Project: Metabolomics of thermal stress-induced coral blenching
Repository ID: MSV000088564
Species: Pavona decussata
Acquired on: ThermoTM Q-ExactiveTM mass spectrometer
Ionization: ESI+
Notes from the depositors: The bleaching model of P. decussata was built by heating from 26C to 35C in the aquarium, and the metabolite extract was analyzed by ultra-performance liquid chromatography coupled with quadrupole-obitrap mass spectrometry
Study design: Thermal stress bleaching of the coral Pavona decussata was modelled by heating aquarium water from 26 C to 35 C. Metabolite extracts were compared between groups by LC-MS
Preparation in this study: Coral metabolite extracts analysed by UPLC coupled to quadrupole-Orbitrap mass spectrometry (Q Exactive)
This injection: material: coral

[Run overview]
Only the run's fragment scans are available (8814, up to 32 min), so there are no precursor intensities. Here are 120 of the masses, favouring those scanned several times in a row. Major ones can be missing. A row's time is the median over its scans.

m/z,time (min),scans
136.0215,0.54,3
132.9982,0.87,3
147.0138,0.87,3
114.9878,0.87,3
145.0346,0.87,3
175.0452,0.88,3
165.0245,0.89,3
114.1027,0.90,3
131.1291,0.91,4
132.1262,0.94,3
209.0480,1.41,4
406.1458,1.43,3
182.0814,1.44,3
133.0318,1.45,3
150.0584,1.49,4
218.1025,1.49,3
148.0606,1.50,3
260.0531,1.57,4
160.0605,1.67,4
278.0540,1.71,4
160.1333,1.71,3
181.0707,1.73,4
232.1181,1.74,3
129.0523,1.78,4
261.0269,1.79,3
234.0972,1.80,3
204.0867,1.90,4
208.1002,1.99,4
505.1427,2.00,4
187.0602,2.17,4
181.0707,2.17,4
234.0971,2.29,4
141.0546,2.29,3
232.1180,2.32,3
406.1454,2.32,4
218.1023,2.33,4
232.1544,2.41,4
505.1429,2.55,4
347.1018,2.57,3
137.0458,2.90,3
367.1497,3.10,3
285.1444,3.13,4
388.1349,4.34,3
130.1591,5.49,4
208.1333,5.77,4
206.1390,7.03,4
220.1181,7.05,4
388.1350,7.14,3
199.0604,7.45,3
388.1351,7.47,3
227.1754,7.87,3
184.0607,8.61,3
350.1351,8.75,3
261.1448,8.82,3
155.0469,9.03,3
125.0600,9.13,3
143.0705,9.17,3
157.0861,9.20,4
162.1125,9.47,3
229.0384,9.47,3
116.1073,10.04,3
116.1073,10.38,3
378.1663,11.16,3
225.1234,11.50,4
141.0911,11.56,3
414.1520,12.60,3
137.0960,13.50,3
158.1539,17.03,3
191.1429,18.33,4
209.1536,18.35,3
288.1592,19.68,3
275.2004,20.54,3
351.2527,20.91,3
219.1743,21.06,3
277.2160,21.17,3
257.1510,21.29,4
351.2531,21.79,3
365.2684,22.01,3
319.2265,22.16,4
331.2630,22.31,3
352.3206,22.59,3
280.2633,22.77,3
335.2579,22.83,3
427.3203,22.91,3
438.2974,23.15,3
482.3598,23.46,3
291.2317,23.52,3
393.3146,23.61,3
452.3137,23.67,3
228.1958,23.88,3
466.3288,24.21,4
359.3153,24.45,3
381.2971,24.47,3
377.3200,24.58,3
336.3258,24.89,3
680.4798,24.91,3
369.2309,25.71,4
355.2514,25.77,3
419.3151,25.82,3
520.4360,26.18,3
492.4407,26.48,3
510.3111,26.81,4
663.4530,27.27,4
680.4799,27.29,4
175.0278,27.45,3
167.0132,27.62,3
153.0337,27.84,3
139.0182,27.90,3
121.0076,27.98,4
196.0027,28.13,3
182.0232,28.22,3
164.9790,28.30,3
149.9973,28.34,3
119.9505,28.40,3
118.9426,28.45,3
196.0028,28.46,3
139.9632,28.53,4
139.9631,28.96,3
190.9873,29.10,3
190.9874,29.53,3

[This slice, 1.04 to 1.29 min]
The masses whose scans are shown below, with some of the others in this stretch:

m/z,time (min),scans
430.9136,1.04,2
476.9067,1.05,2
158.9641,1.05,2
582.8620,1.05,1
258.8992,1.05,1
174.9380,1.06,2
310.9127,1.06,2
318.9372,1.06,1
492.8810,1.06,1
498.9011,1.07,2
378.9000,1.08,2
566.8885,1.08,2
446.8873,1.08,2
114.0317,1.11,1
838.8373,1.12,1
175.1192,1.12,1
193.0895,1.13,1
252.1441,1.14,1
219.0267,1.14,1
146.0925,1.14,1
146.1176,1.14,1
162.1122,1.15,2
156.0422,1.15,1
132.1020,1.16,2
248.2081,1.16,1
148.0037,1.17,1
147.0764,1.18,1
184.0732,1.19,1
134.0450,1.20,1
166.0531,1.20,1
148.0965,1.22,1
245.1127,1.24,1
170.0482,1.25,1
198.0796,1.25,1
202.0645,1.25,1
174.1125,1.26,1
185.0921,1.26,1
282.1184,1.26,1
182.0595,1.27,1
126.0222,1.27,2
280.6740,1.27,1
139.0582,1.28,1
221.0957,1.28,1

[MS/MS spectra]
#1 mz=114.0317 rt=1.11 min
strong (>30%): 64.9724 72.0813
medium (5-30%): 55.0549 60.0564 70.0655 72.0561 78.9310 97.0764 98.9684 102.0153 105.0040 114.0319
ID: Not annotated.

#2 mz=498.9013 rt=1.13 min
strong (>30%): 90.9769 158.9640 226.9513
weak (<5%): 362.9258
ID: Reads as salt cluster ion.

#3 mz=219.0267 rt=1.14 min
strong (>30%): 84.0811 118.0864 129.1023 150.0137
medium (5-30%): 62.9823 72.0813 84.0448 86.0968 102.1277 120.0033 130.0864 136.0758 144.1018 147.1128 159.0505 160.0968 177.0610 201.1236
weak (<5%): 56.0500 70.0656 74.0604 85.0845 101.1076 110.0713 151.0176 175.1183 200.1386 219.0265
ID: Low-mass fragments fit 84.0448 C4H6NO+.

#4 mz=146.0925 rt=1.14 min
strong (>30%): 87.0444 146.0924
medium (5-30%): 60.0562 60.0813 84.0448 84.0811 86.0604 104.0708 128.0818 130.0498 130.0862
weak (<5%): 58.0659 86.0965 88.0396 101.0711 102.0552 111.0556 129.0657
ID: Tentative: 4-guanidinobutanoic acid (C5H11N3O2, [M+H]+), NC(N)=NCCCC(=O)O, or a close isomer. Class: Organic acids and derivatives > Carboxylic acids and derivatives.
Fragment ions:
  60.0813 C3H10N+
  86.0604 C4H8NO+
  87.0444 C4H7O2+
  104.0708 C4H10NO2+
  111.0556 C5H7N2O+
  128.0818 C5H10N3O+
  129.0657 C5H9N2O2+
  146.0924 C5H12N3O2+ precursor

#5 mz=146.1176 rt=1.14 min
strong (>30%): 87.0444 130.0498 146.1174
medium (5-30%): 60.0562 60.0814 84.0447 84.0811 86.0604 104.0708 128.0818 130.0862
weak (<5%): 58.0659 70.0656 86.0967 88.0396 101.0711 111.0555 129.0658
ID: The ion is C7H16NO2+.
Fragment ions:
  60.0814 C3H10N+
  84.0447 C4H6NO+
  84.0811 C5H10N+
  86.0604 C4H8NO+
  87.0444 C4H7O2+
  104.0708 C4H10NO2+
  130.0862 C6H12NO2+
  146.1174 C7H16NO2+ precursor

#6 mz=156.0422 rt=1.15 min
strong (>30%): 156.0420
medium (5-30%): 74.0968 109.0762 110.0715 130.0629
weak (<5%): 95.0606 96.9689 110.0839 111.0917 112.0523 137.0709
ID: Precursor loses CO2 to 112.0523, C3H9N to 96.9689.

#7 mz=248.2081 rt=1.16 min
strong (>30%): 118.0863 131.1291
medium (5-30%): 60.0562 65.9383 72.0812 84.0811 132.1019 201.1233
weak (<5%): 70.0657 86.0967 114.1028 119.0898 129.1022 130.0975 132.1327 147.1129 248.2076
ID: Low-mass fragments fit 131.1291 C5H15N4+, 84.0811 C5H10N+. Candidate ion formulas, none certain: C10H26N5O2+ 0.34.

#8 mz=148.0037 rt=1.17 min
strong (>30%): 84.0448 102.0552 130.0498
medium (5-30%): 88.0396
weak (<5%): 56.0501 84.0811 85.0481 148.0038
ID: Ion formula probably C2H7NNaO3S+. The call may need more than this one scan. Some main peaks are unassigned, so the spectrum may be mixed.

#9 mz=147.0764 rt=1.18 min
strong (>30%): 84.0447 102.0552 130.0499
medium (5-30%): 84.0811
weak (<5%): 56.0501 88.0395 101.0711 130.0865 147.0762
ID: Neutral formula C5H10N2O3 ([M+H]+); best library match Glutamine, SMILES NC(CCC(=N)O)C(=O)O. Compound class: Organic acids and derivatives > Carboxylic acids and derivatives.
Fragment ions:
  56.0501 C3H6N+
  84.0447 C4H6NO+
  101.0711 C4H9N2O+
  102.0552 C4H8NO2+
  130.0499 C5H8NO3+
  147.0762 C5H11N2O3+ precursor

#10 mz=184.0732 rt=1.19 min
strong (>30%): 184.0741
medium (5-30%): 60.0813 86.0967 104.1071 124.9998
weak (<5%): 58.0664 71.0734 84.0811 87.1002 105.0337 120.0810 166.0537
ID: [M]+ of C5H15NO4P: Phosphocholine, C[N+](C)(C)CCOP(=O)([O-])O.
Fragment ions:
  60.0813 C3H10N+ protonated trimethylamine
  84.0811 C5H10N+
  86.0967 C5H12N+
  104.1071 C5H14NO+ choline
  124.9998 C2H6O4P+
  184.0741 C5H15NO4P+ precursor
Ranked candidates for C5H14NO4P [M]+:
  Phosphocholine, C[N+](C)(C)CCOP(=O)([O-])O, p=0.93
  something else, p=0.07

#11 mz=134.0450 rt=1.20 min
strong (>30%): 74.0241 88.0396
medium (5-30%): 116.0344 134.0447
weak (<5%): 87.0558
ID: [M+H]+ of C4H7NO4: Aspartic acid, NC(CC(=O)O)C(=O)O. Class: Carboxylic acids and derivatives.
Fragment ions:
  74.0241 C2H4NO2+
  88.0396 C3H6NO2+
  116.0344 C4H6NO3+
  134.0447 C4H8NO4+ precursor
Ranked candidates for C4H7NO4 [M+H]+:
  Aspartic acid, NC(CC(=O)O)C(=O)O, p=0.97
  something else, p=0.03

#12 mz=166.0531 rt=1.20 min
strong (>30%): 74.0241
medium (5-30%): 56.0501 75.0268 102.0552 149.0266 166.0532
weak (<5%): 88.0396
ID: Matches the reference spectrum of Methionine sulfoxide. Formula C5H11NO3S, ion [M+H]+, structure CS(=O)CCC(N)C(=O)O. Belongs to Organic acids and derivatives / Carboxylic acids and derivatives.
Fragment ions:
  56.0501 C3H6N+
  74.0241 C2H4NO2+
  102.0552 C4H8NO2+
  149.0266 C5H9O3S+
  166.0532 C5H12NO3S+ precursor

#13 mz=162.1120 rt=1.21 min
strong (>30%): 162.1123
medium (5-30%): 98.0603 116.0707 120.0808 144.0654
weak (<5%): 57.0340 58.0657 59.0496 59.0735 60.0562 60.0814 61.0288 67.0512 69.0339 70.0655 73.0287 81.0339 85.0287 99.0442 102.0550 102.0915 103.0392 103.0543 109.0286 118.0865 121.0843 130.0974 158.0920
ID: The ion is C7H16NO3+.
Fragment ions:
  58.0657 C3H8N+
  60.0814 C3H10N+
  69.0339 C4H5O+
  70.0655 C4H8N+
  81.0339 C5H5O+
  85.0287 C4H5O2+
  98.0603 C5H8NO+
  102.0550 C4H8NO2+
  116.0707 C5H10NO2+
  118.0865 C5H12NO2+
  162.1123 C7H16NO3+ precursor

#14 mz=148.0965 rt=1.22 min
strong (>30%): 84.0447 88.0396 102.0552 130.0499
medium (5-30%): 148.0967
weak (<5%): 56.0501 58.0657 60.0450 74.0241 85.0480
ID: The ion is C6H14NO3+.
Fragment ions:
  74.0241 C2H4NO2+
  84.0447 C4H6NO+
  88.0396 C3H6NO2+
  102.0552 C4H8NO2+
  148.0967 C6H14NO3+ precursor

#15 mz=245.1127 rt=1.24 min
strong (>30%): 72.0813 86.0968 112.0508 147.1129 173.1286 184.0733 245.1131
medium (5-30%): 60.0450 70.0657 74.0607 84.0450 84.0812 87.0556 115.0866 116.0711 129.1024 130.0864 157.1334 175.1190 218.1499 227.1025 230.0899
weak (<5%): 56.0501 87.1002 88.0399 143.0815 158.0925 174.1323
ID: Precursor loses H2O to 227.1025, C5H7NO3 to 116.0711. Low-mass fragments fit 173.1286 C8H17N2O2+, 147.1129 C6H15N2O2+, 130.0864 C6H12NO2+, 129.1024 C6H13N2O+, 116.0711 C5H10NO2+, 115.0866 C5H11N2O+, 112.0508 C4H6N3O+, 87.0556 C3H7N2O+, 86.0968 C5H12N+, 84.0812 C5H10N+, 84.0450 C4H6NO+, 74.0607 C3H8NO+, 72.0813 C4H10N+, 70.0657 C4H8N+, 60.0450 C2H6NO+. Often a marker: 84.0812 (lysine or pipecolate immonium), 70.0657 (proline immonium); isomers are possible.

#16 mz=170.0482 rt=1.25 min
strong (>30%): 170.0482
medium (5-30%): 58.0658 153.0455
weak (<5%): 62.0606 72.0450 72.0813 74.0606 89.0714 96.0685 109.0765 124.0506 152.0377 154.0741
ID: Likely formula C4H11NO4S ([M+H]+, ion C4H12NO4S+). Class: Organic sulfonic acids and derivatives.
Fragment ions:
  58.0658 C3H8N+
  62.0606 C2H8NO+
  72.0450 C3H6NO+
  72.0813 C4H10N+
  74.0606 C3H8NO+
  152.0377 C4H10NO3S+
  170.0482 C4H12NO4S+ precursor
Ranked candidates for C4H11NO4S [M+H]+:
  C[N+](C)([O-])CCS(=O)(=O)O (in silico), p=0.19
  something else, p=0.81

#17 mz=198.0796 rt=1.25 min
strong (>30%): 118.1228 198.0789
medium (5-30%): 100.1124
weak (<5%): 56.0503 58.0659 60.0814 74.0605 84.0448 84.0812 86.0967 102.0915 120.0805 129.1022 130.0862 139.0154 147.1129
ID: Ion formula probably C6H16NO4S+. The call may need more than this one scan.
Fragment ions:
  56.0503 C3H6N+
  58.0659 C3H8N+
  60.0814 C3H10N+
  74.0605 C3H8NO+
  84.0448 C4H6NO+
  84.0812 C5H10N+
  86.0967 C5H12N+
  100.1124 C6H14N+
  102.0915 C5H12NO+
  118.1228 C6H16NO+
  130.0862 C6H12NO2+
  198.0789 C6H16NO4S+ precursor
Ranked candidates for C6H16NO4S [M]+:
  CC(C[N+](C)(C)C)OS(=O)(=O)O (in silico), p=0.13
  something else, p=0.87

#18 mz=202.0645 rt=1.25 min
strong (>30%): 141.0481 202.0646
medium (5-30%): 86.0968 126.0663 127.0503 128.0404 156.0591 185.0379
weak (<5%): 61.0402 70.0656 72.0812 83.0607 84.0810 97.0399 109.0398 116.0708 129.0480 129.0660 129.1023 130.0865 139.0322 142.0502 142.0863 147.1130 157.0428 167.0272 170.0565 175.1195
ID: Likely formula C7H11N3O2S ([M+H]+, ion C7H12N3O2S+). Class: Carboxylic acids and derivatives.
Fragment ions:
  70.0656 C4H8N+
  72.0812 C4H10N+
  83.0607 C4H7N2+
  84.0810 C5H10N+
  86.0968 C5H12N+
  97.0399 C4H5N2O+
  109.0398 C5H5N2O+
  116.0708 C5H10NO2+
  126.0663 C5H8N3O+
  127.0503 C5H7N2O2+
  129.0480 C5H9N2S+
  129.0660 C5H9N2O2+
  130.0865 C6H12NO2+
  139.0322 C6H7N2S+
  141.0481 C6H9N2S+
  142.0863 C7H12NO2+
  156.0591 C6H10N3S+
  157.0428 C6H9N2OS+
  167.0272 C7H7N2OS+
  185.0379 C7H9N2O2S+
  202.0646 C7H12N3O2S+ precursor
Ranked candidates for C7H11N3O2S [M+H]+:
  Ovothiol A, Cn1cnc(S)c1CC(N)C(=O)O, p=0.53
  Cn1cnc(CC(N)C(=O)O)c1S, p=0.09
  Cn1c(CC(N)C(=O)O)c[nH]c1=S, p=0.05
  something else, p=0.33

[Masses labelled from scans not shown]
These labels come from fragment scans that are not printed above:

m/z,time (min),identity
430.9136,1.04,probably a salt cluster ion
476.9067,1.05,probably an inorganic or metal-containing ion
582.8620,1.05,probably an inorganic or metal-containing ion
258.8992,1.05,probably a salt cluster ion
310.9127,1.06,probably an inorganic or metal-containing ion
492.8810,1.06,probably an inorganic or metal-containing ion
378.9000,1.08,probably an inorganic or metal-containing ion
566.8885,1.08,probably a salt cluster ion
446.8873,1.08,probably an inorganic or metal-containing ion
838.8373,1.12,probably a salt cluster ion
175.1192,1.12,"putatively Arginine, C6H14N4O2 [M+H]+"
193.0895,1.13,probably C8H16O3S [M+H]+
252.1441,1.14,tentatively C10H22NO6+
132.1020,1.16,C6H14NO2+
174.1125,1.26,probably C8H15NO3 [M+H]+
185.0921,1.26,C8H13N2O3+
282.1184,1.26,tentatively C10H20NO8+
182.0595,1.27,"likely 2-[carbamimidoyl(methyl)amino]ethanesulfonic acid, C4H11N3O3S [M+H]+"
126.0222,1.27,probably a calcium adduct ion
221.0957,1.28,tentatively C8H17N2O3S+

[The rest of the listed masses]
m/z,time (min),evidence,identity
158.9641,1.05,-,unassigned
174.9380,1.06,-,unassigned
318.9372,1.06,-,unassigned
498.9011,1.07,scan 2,probably a salt cluster ion
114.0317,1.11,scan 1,unassigned
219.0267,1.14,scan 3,unassigned
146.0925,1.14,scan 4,"tentatively 4-guanidinobutanoic acid or an isomer, C5H11N3O2 [M+H]+"
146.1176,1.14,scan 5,C7H16NO2+
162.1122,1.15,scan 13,C7H16NO3+
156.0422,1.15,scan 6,unassigned
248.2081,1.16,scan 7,unassigned
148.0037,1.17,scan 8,tentatively C2H7NNaO3S+ (the spectrum may be mixed)
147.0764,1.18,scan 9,"putatively Glutamine, C5H10N2O3 [M+H]+"
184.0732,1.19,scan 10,"Phosphocholine, C5H15NO4P [M]+"
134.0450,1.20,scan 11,"Aspartic acid, C4H7NO4 [M+H]+"
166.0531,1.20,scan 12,"putatively Methionine sulfoxide, C5H11NO3S [M+H]+"
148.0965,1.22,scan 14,C6H14NO3+
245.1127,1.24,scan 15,unassigned
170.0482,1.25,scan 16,probably C4H11NO4S [M+H]+
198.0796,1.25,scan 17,tentatively C6H16NO4S+
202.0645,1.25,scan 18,probably C7H11N3O2S [M+H]+
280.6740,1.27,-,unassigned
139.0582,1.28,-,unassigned